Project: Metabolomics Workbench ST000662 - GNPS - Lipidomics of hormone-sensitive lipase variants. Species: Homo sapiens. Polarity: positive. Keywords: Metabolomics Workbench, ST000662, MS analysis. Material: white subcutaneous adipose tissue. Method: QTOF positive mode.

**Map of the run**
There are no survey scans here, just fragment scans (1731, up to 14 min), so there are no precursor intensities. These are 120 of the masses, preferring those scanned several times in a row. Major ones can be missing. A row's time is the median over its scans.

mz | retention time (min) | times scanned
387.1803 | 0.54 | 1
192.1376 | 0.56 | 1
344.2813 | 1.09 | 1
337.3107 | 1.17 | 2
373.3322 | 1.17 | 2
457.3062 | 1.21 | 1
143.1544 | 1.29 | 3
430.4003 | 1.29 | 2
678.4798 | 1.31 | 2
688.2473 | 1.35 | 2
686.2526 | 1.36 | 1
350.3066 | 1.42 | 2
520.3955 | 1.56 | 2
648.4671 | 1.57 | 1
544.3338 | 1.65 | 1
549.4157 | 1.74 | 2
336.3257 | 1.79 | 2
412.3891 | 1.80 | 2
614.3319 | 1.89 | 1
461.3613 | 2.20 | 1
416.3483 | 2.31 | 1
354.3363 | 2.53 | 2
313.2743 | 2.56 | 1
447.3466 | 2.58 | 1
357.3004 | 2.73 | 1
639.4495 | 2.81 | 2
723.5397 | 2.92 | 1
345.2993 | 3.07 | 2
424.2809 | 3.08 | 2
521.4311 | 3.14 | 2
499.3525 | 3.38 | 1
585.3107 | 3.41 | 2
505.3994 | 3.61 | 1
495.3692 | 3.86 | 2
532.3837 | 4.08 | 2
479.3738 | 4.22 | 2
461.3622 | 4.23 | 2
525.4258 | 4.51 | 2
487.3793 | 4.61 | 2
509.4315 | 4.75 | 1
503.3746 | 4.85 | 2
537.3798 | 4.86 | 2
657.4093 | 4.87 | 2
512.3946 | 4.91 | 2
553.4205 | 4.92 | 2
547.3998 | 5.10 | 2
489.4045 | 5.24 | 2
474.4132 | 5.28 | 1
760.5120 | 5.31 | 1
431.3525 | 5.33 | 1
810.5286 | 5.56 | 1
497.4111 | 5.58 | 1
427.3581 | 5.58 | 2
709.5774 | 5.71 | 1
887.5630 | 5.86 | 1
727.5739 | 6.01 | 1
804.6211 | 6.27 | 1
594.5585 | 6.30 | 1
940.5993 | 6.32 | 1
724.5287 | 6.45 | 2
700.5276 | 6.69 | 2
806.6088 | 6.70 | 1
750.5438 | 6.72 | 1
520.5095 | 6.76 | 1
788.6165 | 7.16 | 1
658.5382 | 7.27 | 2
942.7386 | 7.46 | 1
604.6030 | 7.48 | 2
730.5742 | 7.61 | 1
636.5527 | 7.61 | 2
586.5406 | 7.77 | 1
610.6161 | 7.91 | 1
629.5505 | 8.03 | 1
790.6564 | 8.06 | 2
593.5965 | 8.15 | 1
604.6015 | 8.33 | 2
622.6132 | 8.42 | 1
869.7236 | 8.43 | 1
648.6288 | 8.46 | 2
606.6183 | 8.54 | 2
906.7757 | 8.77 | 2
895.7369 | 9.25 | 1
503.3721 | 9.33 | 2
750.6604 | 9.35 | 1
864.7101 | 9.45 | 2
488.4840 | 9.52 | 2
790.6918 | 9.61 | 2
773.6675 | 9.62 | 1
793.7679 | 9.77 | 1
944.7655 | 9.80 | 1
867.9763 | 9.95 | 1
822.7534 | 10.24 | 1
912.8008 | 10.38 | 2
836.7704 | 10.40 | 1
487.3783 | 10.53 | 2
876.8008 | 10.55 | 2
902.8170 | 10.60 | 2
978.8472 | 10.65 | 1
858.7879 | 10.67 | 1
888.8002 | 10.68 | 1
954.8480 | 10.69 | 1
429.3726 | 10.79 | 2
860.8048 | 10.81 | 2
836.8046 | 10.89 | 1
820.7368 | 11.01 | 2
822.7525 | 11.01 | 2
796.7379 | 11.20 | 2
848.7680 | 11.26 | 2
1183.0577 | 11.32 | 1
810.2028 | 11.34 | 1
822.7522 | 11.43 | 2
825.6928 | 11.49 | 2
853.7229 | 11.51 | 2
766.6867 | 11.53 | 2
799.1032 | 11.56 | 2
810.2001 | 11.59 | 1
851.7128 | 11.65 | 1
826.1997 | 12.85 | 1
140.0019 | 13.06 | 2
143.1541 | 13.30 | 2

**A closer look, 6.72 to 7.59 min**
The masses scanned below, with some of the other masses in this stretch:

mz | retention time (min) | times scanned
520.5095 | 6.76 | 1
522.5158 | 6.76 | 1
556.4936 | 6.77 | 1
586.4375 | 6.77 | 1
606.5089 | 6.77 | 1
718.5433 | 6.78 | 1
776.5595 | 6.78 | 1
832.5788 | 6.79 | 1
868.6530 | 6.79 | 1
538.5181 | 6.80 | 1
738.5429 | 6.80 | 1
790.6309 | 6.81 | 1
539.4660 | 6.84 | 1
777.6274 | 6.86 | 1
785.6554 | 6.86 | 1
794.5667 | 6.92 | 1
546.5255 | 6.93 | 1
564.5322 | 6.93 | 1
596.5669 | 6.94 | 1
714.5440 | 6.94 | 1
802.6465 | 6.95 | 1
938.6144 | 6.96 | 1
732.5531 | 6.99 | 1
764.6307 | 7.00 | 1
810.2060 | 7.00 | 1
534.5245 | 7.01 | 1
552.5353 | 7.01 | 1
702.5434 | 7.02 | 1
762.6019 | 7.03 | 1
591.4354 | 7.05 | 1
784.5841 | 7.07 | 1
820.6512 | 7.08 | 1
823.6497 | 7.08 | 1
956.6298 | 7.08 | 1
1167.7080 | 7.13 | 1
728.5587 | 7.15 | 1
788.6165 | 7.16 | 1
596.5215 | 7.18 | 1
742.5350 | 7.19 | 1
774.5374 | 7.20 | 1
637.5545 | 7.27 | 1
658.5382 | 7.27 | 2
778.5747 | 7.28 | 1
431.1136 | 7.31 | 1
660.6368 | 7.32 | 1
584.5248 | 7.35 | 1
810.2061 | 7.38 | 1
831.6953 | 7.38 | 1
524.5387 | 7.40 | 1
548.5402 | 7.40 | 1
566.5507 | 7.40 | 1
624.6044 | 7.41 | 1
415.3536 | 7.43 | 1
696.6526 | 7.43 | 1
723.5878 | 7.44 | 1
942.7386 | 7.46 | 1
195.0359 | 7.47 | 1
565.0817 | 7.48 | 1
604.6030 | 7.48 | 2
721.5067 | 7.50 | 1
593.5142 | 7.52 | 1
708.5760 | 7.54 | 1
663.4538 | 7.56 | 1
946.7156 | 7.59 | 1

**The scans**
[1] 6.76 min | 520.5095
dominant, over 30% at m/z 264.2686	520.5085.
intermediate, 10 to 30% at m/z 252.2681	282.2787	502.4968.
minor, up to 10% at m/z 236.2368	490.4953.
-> Composition C34H66NO2+; not identified further. Likely class: Sphingolipids.
Peaks:
- 520.5085 precursor
- 502.4968 C34H64NO+ loss of H2O
- 282.2787 C18H36NO+
- 264.2686 C18H34N+
- 252.2681 C17H34N+

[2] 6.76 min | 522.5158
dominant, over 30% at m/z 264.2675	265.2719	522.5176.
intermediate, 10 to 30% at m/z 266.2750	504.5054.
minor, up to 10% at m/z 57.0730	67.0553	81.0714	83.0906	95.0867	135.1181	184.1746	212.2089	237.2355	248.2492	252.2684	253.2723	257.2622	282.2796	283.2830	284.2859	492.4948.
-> Best ion formula, uncertain: C34H66NO2+. What was isolated is the M+2 isotope of that ion.

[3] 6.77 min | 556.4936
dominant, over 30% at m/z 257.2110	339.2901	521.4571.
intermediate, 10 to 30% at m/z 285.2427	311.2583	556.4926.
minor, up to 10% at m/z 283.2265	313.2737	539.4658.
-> Level 3: DG 30:1 | C33H62O5 | [M+NH4]+. Only the total of carbons and double bonds is known.
Peaks:
- 556.4926 precursor
- 539.4658 C33H63O5+ loss of NH3
- 521.4571 C33H61O4+ loss of H2O + NH3
- 339.2901 C21H39O3+
- 313.2737 C19H37O3+
- 311.2583 C19H35O3+
- 285.2427 C17H33O3+
- 283.2265 C17H31O3+
- 257.2110 C15H29O3+

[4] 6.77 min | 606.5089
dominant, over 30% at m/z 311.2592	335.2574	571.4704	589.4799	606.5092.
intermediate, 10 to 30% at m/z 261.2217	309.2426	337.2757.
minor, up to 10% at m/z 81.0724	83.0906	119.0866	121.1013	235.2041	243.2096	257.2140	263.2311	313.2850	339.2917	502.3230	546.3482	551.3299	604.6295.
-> DG 34:4, C37H64O5, [M+NH4]+; diacylglycerol by its class-specific fragments.
Peaks:
- 606.5092 precursor
- 589.4799 C37H65O5+ loss of NH3
- 571.4704 C37H63O4+ loss of H2O + NH3
- 339.2917 C21H39O3+
- 337.2757 C21H37O3+
- 335.2574 C21H35O3+
- 311.2592 C19H35O3+
- 309.2426 C19H33O3+
- 261.2217 C18H29O+
- 243.2096 C18H27+

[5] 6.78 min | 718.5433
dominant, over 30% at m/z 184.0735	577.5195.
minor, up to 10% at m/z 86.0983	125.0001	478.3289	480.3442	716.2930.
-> Composition C39H77NO8P+; not identified further. Likely class: Glycerophospholipids.
Peaks:
- 577.5195 C37H69O4+
- 478.3289 C24H49NO6P+
- 184.0735 C5H15NO4P+
- 125.0001 C2H6O4P+

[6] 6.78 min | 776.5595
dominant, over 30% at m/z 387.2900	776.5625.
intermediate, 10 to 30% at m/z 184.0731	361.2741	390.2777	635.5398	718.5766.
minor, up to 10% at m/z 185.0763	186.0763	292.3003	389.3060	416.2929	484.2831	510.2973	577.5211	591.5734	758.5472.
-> Composition C45H79NO7P+; not identified further. Likely class: Glycerophospholipids.
Peaks:
- 776.5625 precursor
- 758.5472 C45H77NO6P+ loss of H2O
- 635.5398 C43H71O3+
- 577.5211 C37H69O4+
- 510.2973 C27H45NO6P+
- 387.2900 C25H39O3+
- 361.2741 C23H37O3+
- 184.0731 C5H15NO4P+

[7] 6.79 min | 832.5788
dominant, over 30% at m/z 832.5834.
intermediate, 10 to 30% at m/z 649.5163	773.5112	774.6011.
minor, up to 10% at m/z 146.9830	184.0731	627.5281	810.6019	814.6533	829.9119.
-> No formula scored well. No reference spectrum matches. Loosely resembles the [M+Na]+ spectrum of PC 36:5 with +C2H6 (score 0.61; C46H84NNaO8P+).

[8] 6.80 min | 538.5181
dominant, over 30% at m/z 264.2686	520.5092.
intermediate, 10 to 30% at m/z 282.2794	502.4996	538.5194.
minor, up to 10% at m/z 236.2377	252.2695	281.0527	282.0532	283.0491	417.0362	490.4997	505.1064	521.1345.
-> Level 3: Cer 18:1;O2/16:0 | C34H67NO3 | [M+H]+.
Peaks:
- 538.5194 precursor
- 520.5092 C34H66NO2+ loss of H2O
- 502.4996 C34H64NO+ loss of 2 H2O
- 282.2794 C18H36NO+
- 264.2686 C18H34N+
- 252.2695 C17H34N+
- 236.2377 C16H30N+

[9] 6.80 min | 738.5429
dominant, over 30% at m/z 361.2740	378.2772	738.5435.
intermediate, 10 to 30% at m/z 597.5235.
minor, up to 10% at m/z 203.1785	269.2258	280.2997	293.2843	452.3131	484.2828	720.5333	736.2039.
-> C42H77NO7P+; most likely C42H76NO7P as [M+H]+. No structure assigned. Likely class: Glycerophospholipids.
Peaks:
- 738.5435 precursor
- 720.5333 C42H75NO6P+ loss of H2O
- 597.5235 C40H69O3+
- 484.2828 C25H43NO6P+
- 378.2772 C19H41NO4P+
- 361.2740 C23H37O3+
- 293.2843 C20H37O+
- 280.2997 C19H38N+
- 203.1785 C15H23+

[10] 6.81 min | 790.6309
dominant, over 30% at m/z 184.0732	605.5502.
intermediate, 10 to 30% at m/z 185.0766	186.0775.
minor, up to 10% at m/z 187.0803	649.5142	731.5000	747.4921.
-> Lipid: PC 36:0 (C44H88NO8P, [M+H]+).
Peaks:
- 649.5142 C36H74O7P+
- 605.5502 C39H73O4+
- 184.0732 C5H15NO4P+

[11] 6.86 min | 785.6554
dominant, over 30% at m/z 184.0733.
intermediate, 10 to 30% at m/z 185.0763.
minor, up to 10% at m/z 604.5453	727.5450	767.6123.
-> Level 3: SM 40:2;O2 | C45H89N2O6P | [M+H]+.
Peaks:
- 184.0733 C5H15NO4P+

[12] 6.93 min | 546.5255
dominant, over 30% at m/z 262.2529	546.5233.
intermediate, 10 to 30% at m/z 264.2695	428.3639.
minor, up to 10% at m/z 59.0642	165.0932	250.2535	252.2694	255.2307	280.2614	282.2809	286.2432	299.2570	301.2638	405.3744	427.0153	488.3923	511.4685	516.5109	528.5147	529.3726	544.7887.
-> Composition C36H68NO2+; not identified further.
Peaks:
- 546.5233 precursor
- 528.5147 C36H66NO+ loss of H2O
- 282.2809 C18H36NO+
- 264.2695 C18H34N+
- 262.2529 C18H32N+
- 250.2535 C17H32N+

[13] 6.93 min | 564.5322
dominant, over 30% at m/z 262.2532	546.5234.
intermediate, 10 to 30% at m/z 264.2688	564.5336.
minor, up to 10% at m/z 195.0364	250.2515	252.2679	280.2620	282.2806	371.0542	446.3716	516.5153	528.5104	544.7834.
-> Tentatively the lipid Cer 36:2;O2 (C36H69NO3, [M+H]+).
Peaks:
- 564.5336 precursor
- 546.5234 C36H68NO2+ loss of H2O
- 264.2688 C18H34N+
- 262.2532 C18H32N+

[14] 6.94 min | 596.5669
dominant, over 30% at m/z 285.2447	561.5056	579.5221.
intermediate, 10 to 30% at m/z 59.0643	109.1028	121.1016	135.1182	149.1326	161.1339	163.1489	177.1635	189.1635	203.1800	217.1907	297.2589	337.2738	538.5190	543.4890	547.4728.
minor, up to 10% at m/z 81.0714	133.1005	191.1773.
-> By mass alone: 163.1489 C12H19+, 149.1326 C11H17+, 133.1005 C10H13+, 121.1016 C9H13+. No formula scored well. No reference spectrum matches.

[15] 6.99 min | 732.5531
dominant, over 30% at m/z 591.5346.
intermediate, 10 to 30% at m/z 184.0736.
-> Composition C40H79NO8P+; not identified further. Likely class: Glycerophospholipids.
Peaks:
- 591.5346 C38H71O4+
- 184.0736 C5H15NO4P+

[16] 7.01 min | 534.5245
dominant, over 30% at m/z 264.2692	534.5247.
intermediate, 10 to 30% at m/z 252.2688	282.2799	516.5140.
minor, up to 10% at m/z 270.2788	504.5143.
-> Composition C35H68NO2+; not identified further. Likely class: Sphingolipids.
Peaks:
- 534.5247 precursor
- 516.5140 C35H66NO+ loss of H2O
- 504.5143 C34H66NO+ loss of CH2O
- 282.2799 C18H36NO+
- 264.2692 C18H34N+
- 252.2688 C17H34N+

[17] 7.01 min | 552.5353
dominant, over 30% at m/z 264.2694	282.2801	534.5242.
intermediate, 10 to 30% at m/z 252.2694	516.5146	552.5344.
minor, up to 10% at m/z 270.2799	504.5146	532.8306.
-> The fragments point to ceramide: Cer 18:1;O2/17:0, C35H69NO3, [M+H]+. Double-bond positions are not determined.
Peaks:
- 552.5344 precursor
- 534.5242 C35H68NO2+ loss of H2O
- 516.5146 C35H66NO+ loss of 2 H2O
- 504.5146 C34H66NO+ loss of CH4O2
- 282.2801 C18H36NO+
- 270.2799 C17H36NO+
- 264.2694 C18H34N+
- 252.2694 C17H34N+

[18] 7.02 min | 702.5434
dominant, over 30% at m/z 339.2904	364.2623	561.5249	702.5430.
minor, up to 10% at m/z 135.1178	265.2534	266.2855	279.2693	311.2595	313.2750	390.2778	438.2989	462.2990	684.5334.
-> C39H77NO7P+; most likely C39H76NO7P as [M+H]+. No structure assigned. Likely class: Glycerophospholipids.
Peaks:
- 702.5430 precursor
- 684.5334 C39H75NO6P+ loss of H2O
- 561.5249 C37H69O3+
- 462.2990 C23H45NO6P+
- 339.2904 C21H39O3+
- 313.2750 C19H37O3+
- 279.2693 C19H35O+
- 266.2855 C18H36N+

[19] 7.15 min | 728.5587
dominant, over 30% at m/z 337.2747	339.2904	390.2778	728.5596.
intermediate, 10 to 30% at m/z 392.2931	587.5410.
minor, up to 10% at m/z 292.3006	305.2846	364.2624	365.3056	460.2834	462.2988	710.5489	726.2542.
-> C41H79NO7P+; most likely C41H78NO7P as [M+H]+. No structure assigned. Likely class: Glycerophospholipids.
Peaks:
- 728.5596 precursor
- 710.5489 C41H77NO6P+ loss of H2O
- 587.5410 C39H71O3+
- 462.2988 C23H45NO6P+
- 365.3056 C23H41O3+
- 339.2904 C21H39O3+
- 337.2747 C21H37O3+

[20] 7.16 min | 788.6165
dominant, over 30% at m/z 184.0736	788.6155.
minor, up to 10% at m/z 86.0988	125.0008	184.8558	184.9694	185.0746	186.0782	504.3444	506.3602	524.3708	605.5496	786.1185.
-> Lipid: PC 36:1 (C44H86NO8P, [M+H]+).
Peaks:
- 788.6155 precursor
- 524.3708 C26H55NO7P+
- 184.0736 C5H15NO4P+
- 125.0008 C2H6O4P+

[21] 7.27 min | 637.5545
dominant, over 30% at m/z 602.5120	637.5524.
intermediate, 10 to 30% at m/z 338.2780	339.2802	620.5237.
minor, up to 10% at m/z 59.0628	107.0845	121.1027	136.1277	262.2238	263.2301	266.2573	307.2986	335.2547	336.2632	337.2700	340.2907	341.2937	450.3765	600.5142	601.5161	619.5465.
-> Best ion formula, uncertain: C38H73N2O5+.
Chance of each structure for C38H69NO5 [M+NH4]+:
- CCCCCC=CCC=CCCCCCCCC(=O)OC(CO)COC(=O)CCCCCCCC=CCCCCCCCN (in silico) 0.07
- CCCCCC=CCC=CCCCCCCCC(=O)OC(CCCCCCCCC)CCCCCCCC(=O)NCC(=O)O 0.06
- other 0.87
Peaks:
- 637.5524 precursor
- 620.5237 C38H70NO5+ loss of NH3
- 602.5120 C38H68NO4+ loss of H2O + NH3
- 341.2937 C23H37N2+
- 339.2802 C23H35N2+
- 337.2700 C16H37N2O5+
- 335.2547 C16H35N2O5+
- 307.2986 C21H39O+

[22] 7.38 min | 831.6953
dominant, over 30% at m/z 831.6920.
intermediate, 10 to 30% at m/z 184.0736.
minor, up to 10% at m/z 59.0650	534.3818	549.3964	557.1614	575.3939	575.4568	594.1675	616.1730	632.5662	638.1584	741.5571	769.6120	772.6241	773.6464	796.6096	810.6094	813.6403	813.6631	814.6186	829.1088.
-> Probably SM 42:1;O3, C47H95N2O7P, as [M+H]+.
Peaks:
- 831.6920 precursor
- 773.6464 C45H90O7P+ loss of C2H6N2
- 184.0736 C5H15NO4P+

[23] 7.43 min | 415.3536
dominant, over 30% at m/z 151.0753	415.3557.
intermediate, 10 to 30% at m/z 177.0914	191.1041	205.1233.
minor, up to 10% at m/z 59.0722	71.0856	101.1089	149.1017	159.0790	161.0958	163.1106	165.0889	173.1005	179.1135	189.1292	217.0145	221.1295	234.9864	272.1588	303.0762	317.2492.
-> By mass alone: 71.0856 C5H11+. Candidate ion formulas, none certain: C23H47N2O4+ 0.17. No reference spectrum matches.

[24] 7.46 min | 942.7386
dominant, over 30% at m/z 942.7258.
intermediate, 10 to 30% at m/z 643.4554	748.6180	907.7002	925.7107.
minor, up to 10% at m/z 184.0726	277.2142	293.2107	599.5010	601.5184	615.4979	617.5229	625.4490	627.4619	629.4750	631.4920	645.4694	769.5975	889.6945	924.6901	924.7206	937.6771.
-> Neutral losses: NH3 to 925.7107, H2O + NH3 to 907.7002. No formula scored well. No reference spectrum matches.

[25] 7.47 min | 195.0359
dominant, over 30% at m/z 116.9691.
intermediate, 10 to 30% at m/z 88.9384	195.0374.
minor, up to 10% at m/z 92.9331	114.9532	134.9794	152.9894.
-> Reads as inorganic or metal-containing ion.

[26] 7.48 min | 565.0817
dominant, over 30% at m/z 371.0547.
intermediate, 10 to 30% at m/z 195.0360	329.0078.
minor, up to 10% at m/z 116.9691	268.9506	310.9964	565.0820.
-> Candidate ion formulas, none certain: C16H27N2O16P2+ 0.11. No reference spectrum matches.

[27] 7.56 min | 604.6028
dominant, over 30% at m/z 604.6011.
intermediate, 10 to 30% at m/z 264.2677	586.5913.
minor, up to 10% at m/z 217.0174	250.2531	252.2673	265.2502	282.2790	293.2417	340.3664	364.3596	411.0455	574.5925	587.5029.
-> Composition C40H78NO2+; not identified further. Likely class: Sphingolipids.
Peaks:
- 604.6011 precursor
- 586.5913 C40H76NO+ loss of H2O
- 364.3596 C24H46NO+
- 282.2790 C18H36NO+
- 264.2677 C18H34N+

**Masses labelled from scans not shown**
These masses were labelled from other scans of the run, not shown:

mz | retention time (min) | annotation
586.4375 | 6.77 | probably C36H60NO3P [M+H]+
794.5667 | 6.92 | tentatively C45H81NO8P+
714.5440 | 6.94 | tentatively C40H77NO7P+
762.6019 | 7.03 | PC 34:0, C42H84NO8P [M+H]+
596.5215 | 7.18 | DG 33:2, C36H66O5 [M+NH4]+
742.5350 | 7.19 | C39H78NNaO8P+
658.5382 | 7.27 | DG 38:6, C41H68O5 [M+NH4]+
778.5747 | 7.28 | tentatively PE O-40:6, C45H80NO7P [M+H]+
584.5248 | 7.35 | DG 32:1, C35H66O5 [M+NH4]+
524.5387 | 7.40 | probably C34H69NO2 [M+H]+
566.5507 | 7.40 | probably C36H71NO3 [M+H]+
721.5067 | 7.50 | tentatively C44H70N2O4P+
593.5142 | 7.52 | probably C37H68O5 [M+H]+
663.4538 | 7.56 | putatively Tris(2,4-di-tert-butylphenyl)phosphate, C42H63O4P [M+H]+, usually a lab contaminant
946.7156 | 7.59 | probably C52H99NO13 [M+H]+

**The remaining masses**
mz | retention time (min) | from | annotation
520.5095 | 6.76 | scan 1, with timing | probably [M+H-H2O]+ of the molecule that gives 538.5181 (Cer 18:1;O2/16:0)
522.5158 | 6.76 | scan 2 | perhaps an isotope peak of C34H66NO2+
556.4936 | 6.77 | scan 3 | DG 30:1, C33H62O5 [M+NH4]+
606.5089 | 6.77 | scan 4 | DG 34:4, C37H64O5 [M+NH4]+
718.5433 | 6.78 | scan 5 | C39H77NO8P+
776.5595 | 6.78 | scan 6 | C45H79NO7P+
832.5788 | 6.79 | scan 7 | unknown
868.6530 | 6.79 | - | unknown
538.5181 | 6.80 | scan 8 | Cer 18:1;O2/16:0, C34H67NO3 [M+H]+
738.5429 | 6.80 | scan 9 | probably C42H76NO7P [M+H]+
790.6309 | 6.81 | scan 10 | PC 36:0, C44H88NO8P [M+H]+
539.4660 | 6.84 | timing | probably [M+H]+ of the molecule that gives 556.4936 (DG 30:1)
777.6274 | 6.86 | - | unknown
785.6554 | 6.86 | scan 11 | SM 40:2;O2, C45H89N2O6P [M+H]+
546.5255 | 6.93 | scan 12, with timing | probably [M+H-H2O]+ of the molecule that gives 564.5322 (tentatively Cer 36:2;O2)
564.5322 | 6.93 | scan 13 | tentatively Cer 36:2;O2, C36H69NO3 [M+H]+
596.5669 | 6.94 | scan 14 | unknown
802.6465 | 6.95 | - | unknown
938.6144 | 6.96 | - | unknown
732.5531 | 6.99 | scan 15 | C40H79NO8P+
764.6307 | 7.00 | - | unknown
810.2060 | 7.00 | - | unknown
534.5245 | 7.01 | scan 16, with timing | probably [M+H-H2O]+ of the molecule that gives 552.5353 (Cer 18:1;O2/17:0)
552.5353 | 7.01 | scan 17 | Cer 18:1;O2/17:0, C35H69NO3 [M+H]+
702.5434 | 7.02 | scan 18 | probably C39H76NO7P [M+H]+
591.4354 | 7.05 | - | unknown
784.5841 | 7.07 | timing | probably [M+Na]+ of the molecule that gives 762.6019 (PC 34:0)
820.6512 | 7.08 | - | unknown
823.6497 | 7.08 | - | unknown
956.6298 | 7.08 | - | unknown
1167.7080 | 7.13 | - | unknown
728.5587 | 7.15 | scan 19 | probably C41H78NO7P [M+H]+
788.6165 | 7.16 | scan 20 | PC 36:1, C44H86NO8P [M+H]+
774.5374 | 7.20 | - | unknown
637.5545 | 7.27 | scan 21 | tentatively C38H73N2O5+
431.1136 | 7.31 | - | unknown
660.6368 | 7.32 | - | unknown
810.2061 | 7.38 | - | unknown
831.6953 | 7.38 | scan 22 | likely SM 42:1;O3, C47H95N2O7P [M+H]+
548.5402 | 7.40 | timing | probably [M+H-H2O]+ of the molecule that gives 566.5507 (C36H71NO3)
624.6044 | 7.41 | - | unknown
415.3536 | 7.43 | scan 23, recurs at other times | unknown (perhaps background, or a peak's tail)
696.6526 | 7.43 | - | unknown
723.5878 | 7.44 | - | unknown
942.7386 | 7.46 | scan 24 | unknown
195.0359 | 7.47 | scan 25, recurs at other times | probably an inorganic or metal-containing ion (perhaps background, or a peak's tail)
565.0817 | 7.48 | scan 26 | unknown
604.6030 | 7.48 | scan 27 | C40H78NO2+
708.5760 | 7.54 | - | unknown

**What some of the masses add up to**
- At 6.77 min, 2 masses probably come from one molecule, DG 30:1 (C33H62O5): 556.4936 [M+NH4]+ and 539.4660 [M+H]+.
- At 6.80 min, 2 masses probably come from one molecule, Cer 18:1;O2/16:0 (C34H67NO3): 538.5181 [M+H]+ and 520.5095 [M+H-H2O]+.
- At 6.93 min, 2 masses probably come from one molecule, tentatively Cer 36:2;O2 (C36H69NO3): 564.5322 [M+H]+ and 546.5255 [M+H-H2O]+.
- At 7.01 min, 2 masses probably come from one molecule, Cer 18:1;O2/17:0 (C35H69NO3): 552.5353 [M+H]+ and 534.5245 [M+H-H2O]+.
- At 7.03 min, 2 masses probably come from one molecule, PC 34:0 (C42H84NO8P): 762.6019 [M+H]+ and 784.5841 [M+Na]+.
- At 7.40 min, 2 masses probably come from one molecule, C36H71NO3: 566.5507 [M+H]+ and 548.5402 [M+H-H2O]+.